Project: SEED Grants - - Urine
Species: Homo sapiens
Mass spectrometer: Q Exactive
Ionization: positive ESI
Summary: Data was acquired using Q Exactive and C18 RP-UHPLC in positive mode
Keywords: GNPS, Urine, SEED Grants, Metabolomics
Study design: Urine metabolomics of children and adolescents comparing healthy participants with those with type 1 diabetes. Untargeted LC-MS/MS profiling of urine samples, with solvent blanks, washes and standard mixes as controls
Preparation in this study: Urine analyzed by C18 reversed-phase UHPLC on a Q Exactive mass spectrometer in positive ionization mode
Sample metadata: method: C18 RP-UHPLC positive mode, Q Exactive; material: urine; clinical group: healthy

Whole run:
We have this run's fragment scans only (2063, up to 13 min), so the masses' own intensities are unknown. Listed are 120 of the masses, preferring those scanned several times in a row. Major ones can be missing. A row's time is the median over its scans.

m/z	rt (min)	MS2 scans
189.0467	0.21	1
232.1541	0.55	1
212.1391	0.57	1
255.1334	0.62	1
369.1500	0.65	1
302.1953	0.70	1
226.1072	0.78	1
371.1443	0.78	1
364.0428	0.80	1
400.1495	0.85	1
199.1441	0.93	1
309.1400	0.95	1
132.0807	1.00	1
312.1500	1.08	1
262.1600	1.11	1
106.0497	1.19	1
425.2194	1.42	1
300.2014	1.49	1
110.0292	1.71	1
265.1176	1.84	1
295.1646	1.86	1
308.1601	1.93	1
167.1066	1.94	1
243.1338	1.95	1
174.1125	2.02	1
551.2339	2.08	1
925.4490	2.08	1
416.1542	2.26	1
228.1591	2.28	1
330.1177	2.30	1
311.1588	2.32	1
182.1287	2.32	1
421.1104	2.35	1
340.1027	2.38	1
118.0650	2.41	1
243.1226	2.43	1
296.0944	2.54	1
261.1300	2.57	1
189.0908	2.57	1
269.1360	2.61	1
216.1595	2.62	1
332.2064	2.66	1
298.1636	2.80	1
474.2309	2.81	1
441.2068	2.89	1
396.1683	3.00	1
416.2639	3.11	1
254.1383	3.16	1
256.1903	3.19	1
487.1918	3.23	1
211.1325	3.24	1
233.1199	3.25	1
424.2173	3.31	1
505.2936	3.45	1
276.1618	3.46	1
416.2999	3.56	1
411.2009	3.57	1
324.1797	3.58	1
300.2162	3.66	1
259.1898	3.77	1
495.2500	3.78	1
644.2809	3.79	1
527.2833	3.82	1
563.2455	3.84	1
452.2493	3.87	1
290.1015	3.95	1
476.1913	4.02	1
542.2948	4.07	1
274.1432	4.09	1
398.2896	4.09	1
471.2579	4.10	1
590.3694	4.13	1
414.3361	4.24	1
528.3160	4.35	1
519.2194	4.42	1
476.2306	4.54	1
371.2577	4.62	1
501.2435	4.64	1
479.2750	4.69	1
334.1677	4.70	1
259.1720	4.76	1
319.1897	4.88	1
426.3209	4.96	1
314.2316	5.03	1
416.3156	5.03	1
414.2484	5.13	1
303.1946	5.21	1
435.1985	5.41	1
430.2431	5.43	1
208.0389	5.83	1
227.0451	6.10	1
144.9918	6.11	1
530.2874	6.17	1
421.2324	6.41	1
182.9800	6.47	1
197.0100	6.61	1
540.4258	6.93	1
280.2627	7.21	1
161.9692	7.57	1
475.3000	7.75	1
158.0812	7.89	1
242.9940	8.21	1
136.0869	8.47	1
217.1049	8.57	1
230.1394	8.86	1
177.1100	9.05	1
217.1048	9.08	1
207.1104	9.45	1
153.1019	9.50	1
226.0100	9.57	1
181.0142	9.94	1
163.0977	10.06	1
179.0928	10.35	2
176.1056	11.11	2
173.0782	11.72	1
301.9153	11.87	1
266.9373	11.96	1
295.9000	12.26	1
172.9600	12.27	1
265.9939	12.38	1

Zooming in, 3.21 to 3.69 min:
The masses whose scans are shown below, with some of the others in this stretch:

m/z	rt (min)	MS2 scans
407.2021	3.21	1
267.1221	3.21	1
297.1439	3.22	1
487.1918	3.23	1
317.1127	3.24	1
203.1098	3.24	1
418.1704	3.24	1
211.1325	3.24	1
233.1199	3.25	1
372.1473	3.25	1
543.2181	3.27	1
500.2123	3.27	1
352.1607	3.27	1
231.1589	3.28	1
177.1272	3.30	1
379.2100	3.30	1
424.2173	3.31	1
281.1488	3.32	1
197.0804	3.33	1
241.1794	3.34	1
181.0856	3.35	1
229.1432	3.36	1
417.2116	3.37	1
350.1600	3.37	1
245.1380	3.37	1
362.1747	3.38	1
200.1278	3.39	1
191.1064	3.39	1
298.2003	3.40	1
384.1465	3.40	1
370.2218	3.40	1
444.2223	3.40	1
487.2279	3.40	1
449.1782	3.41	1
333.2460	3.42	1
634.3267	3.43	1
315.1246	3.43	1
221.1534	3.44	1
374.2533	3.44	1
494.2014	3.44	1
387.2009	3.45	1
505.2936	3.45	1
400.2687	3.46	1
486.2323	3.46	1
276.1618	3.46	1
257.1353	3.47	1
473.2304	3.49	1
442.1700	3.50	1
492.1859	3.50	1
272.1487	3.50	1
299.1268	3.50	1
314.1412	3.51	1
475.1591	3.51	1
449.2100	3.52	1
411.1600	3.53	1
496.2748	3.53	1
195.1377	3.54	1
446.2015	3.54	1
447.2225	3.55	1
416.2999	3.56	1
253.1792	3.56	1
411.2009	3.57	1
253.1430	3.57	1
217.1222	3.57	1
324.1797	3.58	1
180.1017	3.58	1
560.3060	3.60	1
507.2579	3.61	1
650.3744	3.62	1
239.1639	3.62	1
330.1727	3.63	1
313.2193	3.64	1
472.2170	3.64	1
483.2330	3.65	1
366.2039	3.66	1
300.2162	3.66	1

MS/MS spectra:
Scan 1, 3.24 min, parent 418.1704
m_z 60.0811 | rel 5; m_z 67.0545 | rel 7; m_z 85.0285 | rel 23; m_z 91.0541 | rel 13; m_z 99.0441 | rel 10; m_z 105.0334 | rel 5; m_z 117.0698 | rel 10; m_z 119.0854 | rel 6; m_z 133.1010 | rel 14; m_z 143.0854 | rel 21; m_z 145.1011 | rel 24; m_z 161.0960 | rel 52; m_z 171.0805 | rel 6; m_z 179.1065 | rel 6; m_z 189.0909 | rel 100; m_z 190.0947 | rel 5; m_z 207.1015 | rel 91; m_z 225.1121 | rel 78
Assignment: Composition C18H28NO10+; not identified further.
Peaks: m/z 225.1121 C12H17O4+; m/z 207.1015 C12H15O3+; m/z 189.0909 C12H13O2+; m/z 179.1065 C11H15O2+; m/z 171.0805 C12H11O+; m/z 161.0960 C11H13O+; m/z 145.1011 C11H13+; m/z 143.0854 C11H11+; m/z 133.1010 C10H13+; m/z 119.0854 C9H11+; m/z 117.0698 C9H9+; m/z 105.0334 C7H5O+; m/z 99.0441 C5H7O2+; m/z 91.0541 C7H7+; m/z 85.0285 C4H5O2+; m/z 67.0545 C5H7+

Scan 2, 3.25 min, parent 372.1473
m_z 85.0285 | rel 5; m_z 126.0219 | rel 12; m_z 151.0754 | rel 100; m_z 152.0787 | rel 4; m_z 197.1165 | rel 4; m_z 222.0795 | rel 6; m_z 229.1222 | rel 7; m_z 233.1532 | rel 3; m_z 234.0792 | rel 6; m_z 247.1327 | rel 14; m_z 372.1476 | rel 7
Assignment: Likely formula C17H25NO6S ([M+H]+, ion C17H26NO6S+). Likely class: Benzopyrans.
Possible structures for C17H25NO6S [M+H]+ (probability): 0.20 Cc1c(O)cc2c(c1C)OC(C)(CCC(=O)NCCS(=O)(=O)O)CC2 (in silico); 0.80 none of these
Peaks: m/z 372.1476 C17H26NO6S+ (precursor); m/z 247.1327 C15H19O3+; m/z 234.0792 C9H16NO4S+; m/z 229.1222 C15H17O2+; m/z 222.0795 C8H16NO4S+; m/z 151.0754 C9H11O2+; m/z 126.0219 C2H8NO3S+; m/z 85.0285 C4H5O2+

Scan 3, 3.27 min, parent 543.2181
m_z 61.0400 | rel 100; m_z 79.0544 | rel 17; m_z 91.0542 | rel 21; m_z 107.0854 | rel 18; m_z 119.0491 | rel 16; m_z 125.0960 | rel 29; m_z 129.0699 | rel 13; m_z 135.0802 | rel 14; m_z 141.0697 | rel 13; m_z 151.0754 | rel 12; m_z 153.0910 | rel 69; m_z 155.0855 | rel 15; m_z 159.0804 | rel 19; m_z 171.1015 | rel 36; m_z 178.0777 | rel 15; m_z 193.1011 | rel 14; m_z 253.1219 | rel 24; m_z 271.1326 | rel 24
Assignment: Candidate ion formulas, none certain: C24H35N2O12+ 0.59. If C24H35N2O12+: peaks explained: 271.1326 C17H19O3+, 253.1219 C17H17O2+, 193.1011 C15H13+, 171.1015 C9H15O3+, 159.0804 C11H11O+, 155.0855 C12H11+, 153.0910 C9H13O2+, 151.0754 C9H11O2+, 141.0697 C11H9+, 135.0802 C9H11O+, 129.0699 C10H9+, 125.0960 C8H13O+, 119.0491 C8H7O+, 107.0854 C8H11+, 91.0542 C7H7+, 79.0544 C6H7+. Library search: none.

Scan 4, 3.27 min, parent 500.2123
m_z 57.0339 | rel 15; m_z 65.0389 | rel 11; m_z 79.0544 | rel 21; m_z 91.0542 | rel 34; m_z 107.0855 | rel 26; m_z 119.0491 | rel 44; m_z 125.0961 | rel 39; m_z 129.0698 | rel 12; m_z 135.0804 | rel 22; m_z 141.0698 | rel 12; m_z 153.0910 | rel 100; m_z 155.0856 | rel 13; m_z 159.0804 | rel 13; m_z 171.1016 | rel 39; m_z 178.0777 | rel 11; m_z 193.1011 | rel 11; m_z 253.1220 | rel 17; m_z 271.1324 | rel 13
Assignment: Likely formula C23H30O11 ([M+NH4]+, ion C23H34NO11+).
Peaks: m/z 271.1324 C17H19O3+; m/z 253.1220 C17H17O2+; m/z 193.1011 C15H13+; m/z 178.0777 C14H10+•; m/z 171.1016 C9H15O3+; m/z 159.0804 C11H11O+; m/z 155.0856 C12H11+; m/z 153.0910 C9H13O2+; m/z 141.0698 C11H9+; m/z 135.0804 C9H11O+; m/z 129.0698 C10H9+; m/z 125.0961 C8H13O+; m/z 119.0491 C8H7O+; m/z 107.0855 C8H11+; m/z 91.0542 C7H7+; m/z 79.0544 C6H7+; m/z 65.0389 C5H5+; m/z 57.0339 C3H5O+

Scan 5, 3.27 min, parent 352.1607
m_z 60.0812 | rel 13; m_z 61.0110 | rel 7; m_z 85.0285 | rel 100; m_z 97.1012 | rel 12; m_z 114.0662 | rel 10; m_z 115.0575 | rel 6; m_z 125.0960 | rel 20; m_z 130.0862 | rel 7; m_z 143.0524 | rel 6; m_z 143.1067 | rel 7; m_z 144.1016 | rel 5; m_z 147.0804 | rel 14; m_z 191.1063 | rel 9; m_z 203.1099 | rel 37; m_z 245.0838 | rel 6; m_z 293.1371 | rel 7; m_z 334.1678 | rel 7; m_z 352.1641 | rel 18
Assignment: Small ions: 143.1067 C8H15O2+, 130.0862 C6H12NO2+, 125.0960 C8H13O+, 114.0662 C4H8N3O+, 97.1012 C7H13+, 85.0285 C4H5O2+, 60.0812 C3H10N+. Often a marker: 85.0285 (the acylcarnitine marker); isomers are possible. Candidate ion formulas, none certain: C15H30NO4S2+ 0.08. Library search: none.

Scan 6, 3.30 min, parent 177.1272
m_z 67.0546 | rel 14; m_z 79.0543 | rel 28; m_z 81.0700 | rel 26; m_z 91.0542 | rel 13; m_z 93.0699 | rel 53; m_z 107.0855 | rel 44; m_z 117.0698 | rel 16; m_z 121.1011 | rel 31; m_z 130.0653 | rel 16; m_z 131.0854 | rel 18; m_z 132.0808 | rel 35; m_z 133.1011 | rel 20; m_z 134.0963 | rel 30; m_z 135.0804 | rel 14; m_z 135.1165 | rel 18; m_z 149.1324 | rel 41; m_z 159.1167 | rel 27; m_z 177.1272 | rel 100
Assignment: Composition C12H17O+; not identified further.
Peaks: m/z 177.1272 C12H17O+ (precursor); m/z 159.1167 C12H15+; m/z 149.1324 C11H17+; m/z 135.1165 C10H15+; m/z 135.0804 C9H11O+; m/z 133.1011 C10H13+; m/z 131.0854 C10H11+; m/z 121.1011 C9H13+; m/z 117.0698 C9H9+; m/z 107.0855 C8H11+; m/z 93.0699 C7H9+; m/z 91.0542 C7H7+; m/z 81.0700 C6H9+; m/z 79.0543 C6H7+; m/z 67.0546 C5H7+

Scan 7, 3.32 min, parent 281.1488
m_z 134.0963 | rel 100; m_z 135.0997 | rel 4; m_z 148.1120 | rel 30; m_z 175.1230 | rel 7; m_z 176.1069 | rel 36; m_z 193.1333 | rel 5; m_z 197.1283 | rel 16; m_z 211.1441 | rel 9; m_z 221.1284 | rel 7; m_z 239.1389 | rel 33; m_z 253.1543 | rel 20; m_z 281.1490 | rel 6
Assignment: Composition C14H21N2O4+; not identified further. Likely class: Carboxylic acids and derivatives.
Peaks: m/z 281.1490 C14H21N2O4+ (precursor); m/z 253.1543 C13H21N2O3+; m/z 239.1389 C12H19N2O3+; m/z 221.1284 C12H17N2O2+; m/z 211.1441 C11H19N2O2+; m/z 197.1283 C10H17N2O2+; m/z 193.1333 C11H17N2O+; m/z 176.1069 C11H14NO+; m/z 175.1230 C11H15N2+; m/z 148.1120 C10H14N+; m/z 134.0963 C9H12N+

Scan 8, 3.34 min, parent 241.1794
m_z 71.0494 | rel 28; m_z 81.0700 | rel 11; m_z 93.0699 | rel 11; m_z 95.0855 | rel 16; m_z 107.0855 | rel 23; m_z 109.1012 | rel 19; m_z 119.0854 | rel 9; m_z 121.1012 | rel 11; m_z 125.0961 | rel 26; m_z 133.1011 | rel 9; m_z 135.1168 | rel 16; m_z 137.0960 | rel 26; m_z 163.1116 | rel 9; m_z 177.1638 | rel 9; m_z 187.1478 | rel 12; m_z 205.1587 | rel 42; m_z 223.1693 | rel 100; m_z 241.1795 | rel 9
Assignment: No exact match. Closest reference: FA 18:2;O ([M+H]+ 297.2424), shifted by -56.0626 (-C4H8). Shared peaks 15, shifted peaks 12. That gives C14H24O3 ([M+H]+). Treat the relationship as a lead only.
Peaks: m/z 241.1795 C14H25O3+ (precursor); m/z 223.1693 C14H23O2+; m/z 205.1587 C14H21O+; m/z 187.1478 C14H19+; m/z 177.1638 C13H21+; m/z 163.1116 C11H15O+; m/z 135.1168 C10H15+; m/z 125.0961 C8H13O+; m/z 121.1012 C9H13+; m/z 119.0854 C9H11+; m/z 109.1012 C8H13+; m/z 107.0855 C8H11+; m/z 95.0855 C7H11+; m/z 93.0699 C7H9+; m/z 81.0700 C6H9+; m/z 71.0494 C4H7O+

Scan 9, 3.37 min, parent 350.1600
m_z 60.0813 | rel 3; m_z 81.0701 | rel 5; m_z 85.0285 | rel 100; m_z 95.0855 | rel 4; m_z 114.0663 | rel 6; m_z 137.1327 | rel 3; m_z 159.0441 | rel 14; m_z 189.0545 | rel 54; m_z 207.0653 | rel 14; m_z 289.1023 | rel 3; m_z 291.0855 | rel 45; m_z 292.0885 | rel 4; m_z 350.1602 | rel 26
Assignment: Composition C18H24NO6+; not identified further.
Peaks: m/z 350.1602 C18H24NO6+ (precursor); m/z 291.0855 C15H15O6+; m/z 207.0653 C11H11O4+; m/z 189.0545 C11H9O3+; m/z 159.0441 C10H7O2+; m/z 85.0285 C4H5O2+; m/z 81.0701 C6H9+

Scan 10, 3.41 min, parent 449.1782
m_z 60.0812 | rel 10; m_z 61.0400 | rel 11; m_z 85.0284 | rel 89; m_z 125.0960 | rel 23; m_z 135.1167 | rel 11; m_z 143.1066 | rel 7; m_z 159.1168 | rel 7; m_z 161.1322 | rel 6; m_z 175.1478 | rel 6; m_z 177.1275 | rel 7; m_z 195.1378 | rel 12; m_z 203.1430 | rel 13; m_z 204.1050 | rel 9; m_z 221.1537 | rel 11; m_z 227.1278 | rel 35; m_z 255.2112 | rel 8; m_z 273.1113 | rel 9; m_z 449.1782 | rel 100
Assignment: Likely formula C21H30O9 ([M+Na]+, ion C21H30NaO9+). Another ion of the same compound would help confirm this.
Peaks: m/z 449.1782 C21H30NaO9+ (precursor); m/z 273.1113 C16H17O4+; m/z 227.1278 C12H19O4+; m/z 221.1537 C14H21O2+; m/z 203.1430 C14H19O+; m/z 195.1378 C12H19O2+; m/z 177.1275 C12H17O+; m/z 175.1478 C13H19+; m/z 161.1322 C12H17+; m/z 159.1168 C12H15+; m/z 143.1066 C8H15O2+; m/z 135.1167 C10H15+; m/z 125.0960 C8H13O+; m/z 85.0284 C4H5O2+

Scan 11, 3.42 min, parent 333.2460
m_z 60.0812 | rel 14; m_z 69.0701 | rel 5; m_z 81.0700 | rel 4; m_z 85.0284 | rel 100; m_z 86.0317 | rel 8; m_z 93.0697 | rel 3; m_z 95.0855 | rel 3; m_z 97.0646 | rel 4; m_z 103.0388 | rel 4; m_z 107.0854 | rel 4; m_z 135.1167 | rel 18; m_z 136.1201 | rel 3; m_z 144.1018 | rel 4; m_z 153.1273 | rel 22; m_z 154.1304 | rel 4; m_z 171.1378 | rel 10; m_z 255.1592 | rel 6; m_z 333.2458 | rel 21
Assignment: Small ions: 171.1378 C10H19O2+, 85.0284 C4H5O2+, 60.0812 C3H10N+. Often a marker: 85.0284 (the acylcarnitine marker); isomers are possible. Formula: undetermined. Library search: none.

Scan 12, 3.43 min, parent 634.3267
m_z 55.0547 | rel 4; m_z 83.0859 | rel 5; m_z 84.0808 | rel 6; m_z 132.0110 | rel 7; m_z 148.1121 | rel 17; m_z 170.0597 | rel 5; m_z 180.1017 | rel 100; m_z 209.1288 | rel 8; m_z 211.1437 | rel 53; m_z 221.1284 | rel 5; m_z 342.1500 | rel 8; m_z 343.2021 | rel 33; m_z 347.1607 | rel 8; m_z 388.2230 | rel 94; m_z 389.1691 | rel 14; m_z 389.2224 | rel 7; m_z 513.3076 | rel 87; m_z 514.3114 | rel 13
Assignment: Small ions: 148.1121 C10H14N+, 84.0808 C5H10N+, 83.0859 C6H11+. Formula: undetermined. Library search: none.

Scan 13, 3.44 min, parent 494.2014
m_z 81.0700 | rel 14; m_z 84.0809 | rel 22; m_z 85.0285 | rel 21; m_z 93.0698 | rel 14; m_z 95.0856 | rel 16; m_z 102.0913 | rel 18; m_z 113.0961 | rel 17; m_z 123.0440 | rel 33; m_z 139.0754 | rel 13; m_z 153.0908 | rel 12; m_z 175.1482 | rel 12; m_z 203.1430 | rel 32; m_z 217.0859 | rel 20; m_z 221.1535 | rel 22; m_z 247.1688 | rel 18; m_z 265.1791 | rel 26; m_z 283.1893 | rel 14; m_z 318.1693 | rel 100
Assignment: Composition C24H32NO10+; not identified further.
Peaks: m/z 318.1693 C18H24NO4+; m/z 283.1893 C16H27O4+; m/z 265.1791 C16H25O3+; m/z 247.1688 C16H23O2+; m/z 221.1535 C14H21O2+; m/z 217.0859 C13H13O3+; m/z 203.1430 C14H19O+; m/z 175.1482 C13H19+; m/z 153.0908 C9H13O2+; m/z 139.0754 C8H11O2+; m/z 123.0440 C7H7O2+; m/z 113.0961 C7H13O+; m/z 102.0913 C5H12NO+; m/z 95.0856 C7H11+; m/z 93.0698 C7H9+; m/z 85.0285 C4H5O2+; m/z 84.0809 C5H10N+; m/z 81.0700 C6H9+

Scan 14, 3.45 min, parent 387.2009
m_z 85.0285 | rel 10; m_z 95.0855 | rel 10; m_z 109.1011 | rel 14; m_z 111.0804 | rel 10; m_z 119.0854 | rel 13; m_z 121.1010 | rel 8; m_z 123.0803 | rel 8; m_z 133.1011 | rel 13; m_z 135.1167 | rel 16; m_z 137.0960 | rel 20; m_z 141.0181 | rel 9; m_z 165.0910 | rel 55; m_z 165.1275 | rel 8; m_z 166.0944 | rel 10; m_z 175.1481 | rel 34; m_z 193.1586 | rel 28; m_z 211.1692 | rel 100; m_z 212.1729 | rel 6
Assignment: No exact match. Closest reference: 2-Cyclohexen-1-one, 3-[3-(beta-D-glucopyranosyloxy)butyl]-2,4,4-trimethyl-, CC(CC=C1C(C)C(=O)CCC1(C)C)OC1OC(CO)C(O)C(O)C1O ([M+H]+ 373.2221), shifted by +13.9793 (+O -H2). (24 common, 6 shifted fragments) So [M+H]+ of C19H30O8. Most simply CH2 oxidized to a carbonyl, position undetermined. Treat the relationship as a lead only.
Peaks: m/z 211.1692 C13H23O2+; m/z 193.1586 C13H21O+; m/z 175.1481 C13H19+; m/z 165.1275 C11H17O+; m/z 165.0910 C10H13O2+; m/z 141.0181 C6H5O4+; m/z 137.0960 C9H13O+; m/z 135.1167 C10H15+; m/z 133.1011 C10H13+; m/z 123.0803 C8H11O+; m/z 121.1010 C9H13+; m/z 119.0854 C9H11+; m/z 111.0804 C7H11O+; m/z 109.1011 C8H13+; m/z 95.0855 C7H11+; m/z 85.0285 C4H5O2+

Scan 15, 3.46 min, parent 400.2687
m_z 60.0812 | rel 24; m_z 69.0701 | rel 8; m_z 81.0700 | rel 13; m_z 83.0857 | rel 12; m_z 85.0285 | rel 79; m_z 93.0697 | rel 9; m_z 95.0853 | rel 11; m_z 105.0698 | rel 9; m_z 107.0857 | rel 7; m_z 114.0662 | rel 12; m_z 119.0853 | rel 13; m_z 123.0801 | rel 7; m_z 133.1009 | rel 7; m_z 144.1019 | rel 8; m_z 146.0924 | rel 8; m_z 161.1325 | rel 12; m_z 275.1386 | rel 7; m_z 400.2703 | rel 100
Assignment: Fragments are those of a acylcarnitine. Mass fits CAR 14:2;O2, C21H37NO6, as [M+H]+.
Peaks: m/z 400.2703 C21H38NO6+ (precursor); m/z 161.1325 C12H17+; m/z 144.1019 C7H14NO2+; m/z 133.1009 C10H13+; m/z 123.0801 C8H11O+; m/z 119.0853 C9H11+; m/z 107.0857 C8H11+; m/z 105.0698 C8H9+; m/z 95.0853 C7H11+; m/z 93.0697 C7H9+; m/z 85.0285 C4H5O2+; m/z 83.0857 C6H11+; m/z 81.0700 C6H9+; m/z 69.0701 C5H9+; m/z 60.0812 C3H10N+

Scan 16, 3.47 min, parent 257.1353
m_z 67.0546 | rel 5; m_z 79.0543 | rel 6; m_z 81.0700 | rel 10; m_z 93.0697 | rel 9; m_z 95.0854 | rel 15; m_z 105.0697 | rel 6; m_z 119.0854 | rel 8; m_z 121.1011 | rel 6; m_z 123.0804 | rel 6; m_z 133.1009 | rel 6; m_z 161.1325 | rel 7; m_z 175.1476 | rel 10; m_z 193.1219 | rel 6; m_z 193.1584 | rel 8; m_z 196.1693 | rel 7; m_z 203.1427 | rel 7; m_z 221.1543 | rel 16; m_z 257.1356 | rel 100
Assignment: Small ions: 133.1009 C10H13+, 121.1011 C9H13+, 119.0854 C9H11+, 105.0697 C8H9+, 95.0854 C7H11+, 93.0697 C7H9+, 81.0700 C6H9+, 79.0543 C6H7+, 67.0546 C5H7+. Formula: undetermined. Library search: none.

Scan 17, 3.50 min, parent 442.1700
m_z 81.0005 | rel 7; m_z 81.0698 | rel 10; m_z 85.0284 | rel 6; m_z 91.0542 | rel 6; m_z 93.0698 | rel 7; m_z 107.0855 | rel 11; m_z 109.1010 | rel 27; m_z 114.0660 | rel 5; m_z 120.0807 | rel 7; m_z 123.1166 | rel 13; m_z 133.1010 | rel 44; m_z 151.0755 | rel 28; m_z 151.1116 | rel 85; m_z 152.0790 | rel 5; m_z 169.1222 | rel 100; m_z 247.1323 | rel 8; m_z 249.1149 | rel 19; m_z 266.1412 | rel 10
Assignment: Tentative composition C18H29NNaO10+. Another ion of the same compound would help confirm this.
Peaks: m/z 247.1323 C15H19O3+; m/z 169.1222 C10H17O2+; m/z 151.1116 C10H15O+; m/z 151.0755 C9H11O2+; m/z 133.1010 C10H13+; m/z 123.1166 C9H15+; m/z 120.0807 C8H10N+; m/z 109.1010 C8H13+; m/z 107.0855 C8H11+; m/z 93.0698 C7H9+; m/z 91.0542 C7H7+; m/z 85.0284 C4H5O2+; m/z 81.0698 C6H9+

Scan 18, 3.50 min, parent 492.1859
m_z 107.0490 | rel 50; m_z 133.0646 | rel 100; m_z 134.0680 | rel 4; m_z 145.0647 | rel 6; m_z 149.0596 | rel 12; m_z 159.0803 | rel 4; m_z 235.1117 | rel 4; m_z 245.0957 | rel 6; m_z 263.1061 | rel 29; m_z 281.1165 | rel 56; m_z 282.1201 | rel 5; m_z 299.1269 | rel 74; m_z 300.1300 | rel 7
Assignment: Tentatively Enterolactone 3''-glucuronide, O=C1OCC(Cc2cccc(OC3OC(C(=O)O)C(O)C(O)C3O)c2)C1Cc1cccc(O)c1 or a related isomer (C24H26O10, [M+NH4]+).
Possible structures for C24H26O10 [M+NH4]+ (probability): 0.26 Enterolactone 3''-glucuronide, O=C1OCC(Cc2cccc(OC3OC(C(=O)O)C(O)C(O)C3O)c2)C1Cc1cccc(O)c1; 0.24 Enterolactone 3'-glucuronide, O=C1OCC(Cc2cccc(O)c2)C1Cc1cccc(OC2OC(C(=O)O)C(O)C(O)C2O)c1; 0.50 none of these
Peaks: m/z 299.1269 C18H19O4+; m/z 281.1165 C18H17O3+; m/z 263.1061 C18H15O2+; m/z 245.0957 C18H13O+; m/z 149.0596 C9H9O2+; m/z 145.0647 C10H9O+; m/z 133.0646 C9H9O+; m/z 107.0490 C7H7O+

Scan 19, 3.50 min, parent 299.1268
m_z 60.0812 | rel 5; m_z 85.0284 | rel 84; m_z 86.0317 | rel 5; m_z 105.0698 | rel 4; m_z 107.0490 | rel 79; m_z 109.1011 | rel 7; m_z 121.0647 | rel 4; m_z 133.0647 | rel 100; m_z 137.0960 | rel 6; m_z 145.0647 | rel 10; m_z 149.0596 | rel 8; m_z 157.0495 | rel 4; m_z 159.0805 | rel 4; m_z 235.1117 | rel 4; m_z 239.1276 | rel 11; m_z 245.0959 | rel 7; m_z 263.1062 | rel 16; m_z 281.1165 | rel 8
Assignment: [M+H]+ of C18H18O4. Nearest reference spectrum Enterolactone, O=C1OCC(Cc2cccc(O)c2)C1Cc1cccc(O)c1; the fit is partial, so an isomer is as likely.
Peaks: m/z 281.1165 C18H17O3+; m/z 263.1062 C18H15O2+; m/z 245.0959 C18H13O+; m/z 235.1117 C17H15O+; m/z 159.0805 C11H11O+; m/z 149.0596 C9H9O2+; m/z 145.0647 C10H9O+; m/z 133.0647 C9H9O+; m/z 121.0647 C8H9O+; m/z 107.0490 C7H7O+; m/z 105.0698 C8H9+

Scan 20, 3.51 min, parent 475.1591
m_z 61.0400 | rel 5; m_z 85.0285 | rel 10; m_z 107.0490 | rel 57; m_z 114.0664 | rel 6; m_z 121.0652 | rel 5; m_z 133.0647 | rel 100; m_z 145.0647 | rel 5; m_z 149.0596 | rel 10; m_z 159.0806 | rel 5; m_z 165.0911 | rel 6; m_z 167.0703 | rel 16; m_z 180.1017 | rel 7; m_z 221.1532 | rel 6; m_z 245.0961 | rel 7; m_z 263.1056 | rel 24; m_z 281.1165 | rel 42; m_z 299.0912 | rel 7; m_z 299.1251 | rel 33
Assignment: Elutes with scan 18, and the two masses fit one molecule, C24H26O10, as [M+NH4]+ there and [M+H]+ here. That would make the ion C24H27O10+.
Possible structures for C24H26O10 [M+H]+ (probability): 0.13 Enterolactone 3''-glucuronide, O=C1OCC(Cc2cccc(OC3OC(C(=O)O)C(O)C(O)C3O)c2)C1Cc1cccc(O)c1; 0.10 Enterolactone 3'-glucuronide, O=C1OCC(Cc2cccc(O)c2)C1Cc1cccc(OC2OC(C(=O)O)C(O)C(O)C2O)c1; 0.77 none of these
Peaks: m/z 299.0912 C17H15O5+; m/z 281.1165 C18H17O3+; m/z 263.1056 C18H15O2+; m/z 245.0961 C18H13O+; m/z 221.1532 C14H21O2+; m/z 167.0703 C9H11O3+; m/z 165.0911 C10H13O2+; m/z 159.0806 C11H11O+; m/z 149.0596 C9H9O2+; m/z 145.0647 C10H9O+; m/z 133.0647 C9H9O+; m/z 121.0652 C8H9O+; m/z 107.0490 C7H7O+; m/z 85.0285 C4H5O2+

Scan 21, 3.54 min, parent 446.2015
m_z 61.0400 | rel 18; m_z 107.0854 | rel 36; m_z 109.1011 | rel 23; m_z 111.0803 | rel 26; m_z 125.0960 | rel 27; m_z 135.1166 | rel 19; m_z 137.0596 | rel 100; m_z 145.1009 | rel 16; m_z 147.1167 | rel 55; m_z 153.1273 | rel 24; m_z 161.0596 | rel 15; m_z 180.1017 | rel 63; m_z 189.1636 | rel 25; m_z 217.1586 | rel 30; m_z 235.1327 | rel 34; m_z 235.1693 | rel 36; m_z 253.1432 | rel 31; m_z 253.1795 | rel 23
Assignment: Tentative composition C20H32NO10+.
Peaks: m/z 253.1795 C15H25O3+; m/z 253.1432 C14H21O4+; m/z 235.1693 C15H23O2+; m/z 235.1327 C14H19O3+; m/z 217.1586 C15H21O+; m/z 189.1636 C14H21+; m/z 180.1017 C10H14NO2+; m/z 161.0596 C10H9O2+; m/z 153.1273 C10H17O+; m/z 147.1167 C11H15+; m/z 145.1009 C11H13+; m/z 137.0596 C8H9O2+; m/z 135.1166 C10H15+; m/z 125.0960 C8H13O+; m/z 111.0803 C7H11O+; m/z 109.1011 C8H13+; m/z 107.0854 C8H11+

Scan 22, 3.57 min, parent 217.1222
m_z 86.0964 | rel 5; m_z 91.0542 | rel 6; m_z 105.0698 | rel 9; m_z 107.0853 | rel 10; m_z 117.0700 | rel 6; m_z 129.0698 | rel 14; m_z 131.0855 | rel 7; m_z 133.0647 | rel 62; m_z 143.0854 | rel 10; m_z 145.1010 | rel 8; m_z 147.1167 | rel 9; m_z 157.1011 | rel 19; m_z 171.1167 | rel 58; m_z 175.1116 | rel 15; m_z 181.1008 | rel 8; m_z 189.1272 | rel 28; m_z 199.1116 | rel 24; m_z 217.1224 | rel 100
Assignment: Composition C14H17O2+; not identified further.
Peaks: m/z 217.1224 C14H17O2+ (precursor); m/z 199.1116 C14H15O+; m/z 189.1272 C13H17O+; m/z 181.1008 C14H13+; m/z 175.1116 C12H15O+; m/z 171.1167 C13H15+; m/z 157.1011 C12H13+; m/z 147.1167 C11H15+; m/z 145.1010 C11H13+; m/z 143.0854 C11H11+; m/z 133.0647 C9H9O+; m/z 131.0855 C10H11+; m/z 129.0698 C10H9+; m/z 117.0700 C9H9+; m/z 107.0853 C8H11+; m/z 105.0698 C8H9+; m/z 91.0542 C7H7+

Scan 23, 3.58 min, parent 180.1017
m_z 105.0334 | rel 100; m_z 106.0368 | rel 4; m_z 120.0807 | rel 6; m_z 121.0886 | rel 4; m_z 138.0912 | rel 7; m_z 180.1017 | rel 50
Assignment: Composition C10H14NO2+; not identified further.
Peaks: m/z 180.1017 C10H14NO2+ (precursor); m/z 138.0912 C8H12NO+; m/z 120.0807 C8H10N+; m/z 105.0334 C7H5O+

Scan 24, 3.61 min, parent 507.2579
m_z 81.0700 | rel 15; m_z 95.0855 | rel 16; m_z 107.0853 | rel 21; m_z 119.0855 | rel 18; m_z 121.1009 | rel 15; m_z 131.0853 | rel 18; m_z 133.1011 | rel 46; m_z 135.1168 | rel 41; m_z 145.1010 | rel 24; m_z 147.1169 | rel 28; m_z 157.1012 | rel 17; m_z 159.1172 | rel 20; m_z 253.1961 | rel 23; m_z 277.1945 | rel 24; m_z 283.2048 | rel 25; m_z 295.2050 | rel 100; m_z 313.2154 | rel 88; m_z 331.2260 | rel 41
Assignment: Precursor ion composition C27H39O9+; no structure assigned.
Peaks: m/z 331.2260 C21H31O3+; m/z 313.2154 C21H29O2+; m/z 295.2050 C21H27O+; m/z 283.2048 C20H27O+; m/z 277.1945 C21H25+; m/z 159.1172 C12H15+; m/z 157.1012 C12H13+; m/z 147.1169 C11H15+; m/z 145.1010 C11H13+; m/z 135.1168 C10H15+; m/z 133.1011 C10H13+; m/z 131.0853 C10H11+; m/z 121.1009 C9H13+; m/z 119.0855 C9H11+; m/z 107.0853 C8H11+; m/z 95.0855 C7H11+; m/z 81.0700 C6H9+

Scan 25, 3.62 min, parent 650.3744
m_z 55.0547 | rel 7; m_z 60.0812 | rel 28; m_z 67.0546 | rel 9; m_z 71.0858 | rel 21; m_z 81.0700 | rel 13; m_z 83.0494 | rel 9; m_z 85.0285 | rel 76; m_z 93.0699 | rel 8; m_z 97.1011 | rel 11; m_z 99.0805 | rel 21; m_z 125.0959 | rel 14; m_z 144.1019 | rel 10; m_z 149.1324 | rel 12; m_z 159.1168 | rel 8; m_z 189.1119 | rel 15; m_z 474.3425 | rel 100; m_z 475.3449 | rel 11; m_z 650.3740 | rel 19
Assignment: Likely formula C31H55NO13 ([M+H]+, ion C31H56NO13+).
Peaks: m/z 650.3740 C31H56NO13+ (precursor); m/z 474.3425 C25H48NO7+; m/z 189.1119 C9H17O4+; m/z 159.1168 C12H15+; m/z 149.1324 C11H17+; m/z 144.1019 C7H14NO2+; m/z 125.0959 C8H13O+; m/z 99.0805 C6H11O+; m/z 97.1011 C7H13+; m/z 93.0699 C7H9+; m/z 85.0285 C4H5O2+; m/z 83.0494 C5H7O+; m/z 81.0700 C6H9+; m/z 71.0858 C5H11+; m/z 67.0546 C5H7+; m/z 60.0812 C3H10N+; m/z 55.0547 C4H7+

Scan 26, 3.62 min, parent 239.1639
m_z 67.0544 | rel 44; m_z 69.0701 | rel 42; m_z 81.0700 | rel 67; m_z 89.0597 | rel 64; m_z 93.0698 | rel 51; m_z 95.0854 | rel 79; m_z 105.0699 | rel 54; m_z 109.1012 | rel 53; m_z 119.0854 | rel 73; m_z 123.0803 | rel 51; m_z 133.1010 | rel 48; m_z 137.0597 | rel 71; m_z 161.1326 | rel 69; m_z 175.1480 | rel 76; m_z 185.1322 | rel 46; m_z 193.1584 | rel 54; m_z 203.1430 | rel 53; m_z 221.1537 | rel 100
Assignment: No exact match. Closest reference: 5-hydroxyculmorin, CC1(C)C(O)CCC2(C)C3C(O)CC2(C)C(O)C31 ([M+H-H2O]+ 237.1849), shifted by +1.9793 (+O -CH2). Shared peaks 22, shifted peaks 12. That gives C14H23O3+. Treat the relationship as a lead only.
Peaks: m/z 221.1537 C14H21O2+; m/z 203.1430 C14H19O+; m/z 193.1584 C13H21O+; m/z 175.1480 C13H19+; m/z 161.1326 C12H17+; m/z 137.0597 C8H9O2+; m/z 133.1010 C10H13+; m/z 123.0803 C8H11O+; m/z 119.0854 C9H11+; m/z 109.1012 C8H13+; m/z 105.0699 C8H9+; m/z 95.0854 C7H11+; m/z 93.0698 C7H9+; m/z 81.0700 C6H9+; m/z 69.0701 C5H9+; m/z 67.0544 C5H7+

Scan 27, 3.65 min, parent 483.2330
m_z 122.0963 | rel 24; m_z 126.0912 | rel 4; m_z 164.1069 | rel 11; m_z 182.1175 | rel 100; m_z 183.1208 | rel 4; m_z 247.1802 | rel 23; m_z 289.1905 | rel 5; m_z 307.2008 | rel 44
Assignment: Losses from the precursor: C6H8O6 to 307.2008. Candidate ion formulas, none certain: C23H35N2O9+ 0.60. If C23H35N2O9+: fragments: 307.2008 C17H27N2O3+, 289.1905 C17H25N2O2+, 247.1802 C15H23N2O+, 182.1175 C10H16NO2+, 164.1069 C10H14NO+, 122.0963 C8H12N+. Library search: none.

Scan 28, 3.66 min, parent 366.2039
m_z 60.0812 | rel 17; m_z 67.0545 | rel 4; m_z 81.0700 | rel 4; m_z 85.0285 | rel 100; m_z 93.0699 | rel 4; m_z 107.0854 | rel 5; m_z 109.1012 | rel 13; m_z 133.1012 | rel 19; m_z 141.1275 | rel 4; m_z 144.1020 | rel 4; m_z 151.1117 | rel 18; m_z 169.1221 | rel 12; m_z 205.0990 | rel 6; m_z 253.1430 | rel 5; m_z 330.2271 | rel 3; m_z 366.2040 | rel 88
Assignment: Small ions: 169.1221 C10H17O2+, 151.1117 C10H15O+, 133.1012 C10H13+, 109.1012 C8H13+, 85.0285 C4H5O2+, 60.0812 C3H10N+. Often a marker: 85.0285 (the acylcarnitine marker); isomers are possible. Candidate ion formulas, none certain: C16H33NO6P+ 0.08. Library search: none.

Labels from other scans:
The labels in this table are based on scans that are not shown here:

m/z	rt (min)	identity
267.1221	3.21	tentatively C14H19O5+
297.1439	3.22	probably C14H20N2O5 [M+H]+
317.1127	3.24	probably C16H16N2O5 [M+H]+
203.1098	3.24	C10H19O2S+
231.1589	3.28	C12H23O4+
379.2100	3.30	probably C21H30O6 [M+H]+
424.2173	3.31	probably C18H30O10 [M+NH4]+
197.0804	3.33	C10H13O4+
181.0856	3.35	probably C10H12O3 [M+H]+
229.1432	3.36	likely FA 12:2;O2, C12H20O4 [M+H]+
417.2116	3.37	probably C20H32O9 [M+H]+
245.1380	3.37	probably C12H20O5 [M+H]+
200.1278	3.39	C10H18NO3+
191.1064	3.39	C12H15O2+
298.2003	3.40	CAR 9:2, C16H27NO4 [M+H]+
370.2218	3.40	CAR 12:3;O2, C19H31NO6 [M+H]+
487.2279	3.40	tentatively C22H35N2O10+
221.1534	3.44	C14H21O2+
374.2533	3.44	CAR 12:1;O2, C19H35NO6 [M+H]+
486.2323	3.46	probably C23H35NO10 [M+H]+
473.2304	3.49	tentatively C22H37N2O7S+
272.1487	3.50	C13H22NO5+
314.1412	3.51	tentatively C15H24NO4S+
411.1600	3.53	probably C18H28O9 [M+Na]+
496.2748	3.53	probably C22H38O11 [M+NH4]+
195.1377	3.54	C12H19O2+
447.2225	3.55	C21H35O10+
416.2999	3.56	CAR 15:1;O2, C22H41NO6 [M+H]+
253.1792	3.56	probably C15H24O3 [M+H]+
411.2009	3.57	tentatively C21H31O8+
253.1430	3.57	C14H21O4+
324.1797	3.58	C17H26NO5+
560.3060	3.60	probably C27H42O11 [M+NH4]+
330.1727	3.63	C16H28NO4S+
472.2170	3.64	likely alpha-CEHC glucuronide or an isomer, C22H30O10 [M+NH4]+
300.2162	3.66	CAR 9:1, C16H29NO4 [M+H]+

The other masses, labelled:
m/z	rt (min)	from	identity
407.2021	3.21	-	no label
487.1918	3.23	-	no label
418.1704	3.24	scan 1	C18H28NO10+
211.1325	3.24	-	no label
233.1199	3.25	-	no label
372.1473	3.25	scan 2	probably C17H25NO6S [M+H]+
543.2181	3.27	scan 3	no label
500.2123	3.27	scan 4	probably C23H30O11 [M+NH4]+
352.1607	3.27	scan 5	no label
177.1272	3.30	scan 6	C12H17O+
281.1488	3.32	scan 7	C14H21N2O4+
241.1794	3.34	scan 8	probably C14H24O3 [M+H]+
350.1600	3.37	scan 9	C18H24NO6+
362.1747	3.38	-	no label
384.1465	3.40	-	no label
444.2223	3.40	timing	probably [M+NH4]+ of the molecule that gives 449.1782 (C21H30O9)
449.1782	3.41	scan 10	probably C21H30O9 [M+Na]+
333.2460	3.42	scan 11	no label
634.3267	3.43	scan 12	no label
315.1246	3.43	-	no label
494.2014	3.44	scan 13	C24H32NO10+
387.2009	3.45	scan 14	probably C19H30O8 [M+H]+
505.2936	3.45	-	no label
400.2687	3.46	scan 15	CAR 14:2;O2, C21H37NO6 [M+H]+
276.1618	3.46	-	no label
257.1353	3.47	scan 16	no label
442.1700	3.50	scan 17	tentatively C18H29NNaO10+
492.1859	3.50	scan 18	tentatively Enterolactone 3''-glucuronide or an isomer, C24H26O10 [M+NH4]+
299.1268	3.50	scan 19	tentatively Enterolactone or an isomer, C18H18O4 [M+H]+
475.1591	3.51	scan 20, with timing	probably [M+H]+ of the molecule that gives 492.1859 (tentatively Enterolactone 3''-glucuronide or an isomer)
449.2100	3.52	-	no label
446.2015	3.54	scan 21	tentatively C20H32NO10+
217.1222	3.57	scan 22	C14H17O2+
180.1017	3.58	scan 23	C10H14NO2+
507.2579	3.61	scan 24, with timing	probably [M+H-2H2O]+ of the molecule that gives 560.3060 (C27H42O11)
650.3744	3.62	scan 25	probably C31H55NO13 [M+H]+
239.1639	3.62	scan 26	C14H23O3+
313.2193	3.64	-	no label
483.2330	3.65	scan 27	no label
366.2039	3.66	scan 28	no label

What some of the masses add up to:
- At 3.41 min, 2 masses probably come from one molecule, C21H30O9: 449.1782 [M+Na]+ and 444.2223 [M+NH4]+.
- At 3.50 min, 2 masses probably come from one molecule, tentatively Enterolactone 3''-glucuronide or an isomer (C24H26O10): 492.1859 [M+NH4]+ and 475.1591 [M+H]+.
- At 3.60 min, 2 masses probably come from one molecule, C27H42O11: 560.3060 [M+NH4]+ and 507.2579 [M+H-2H2O]+.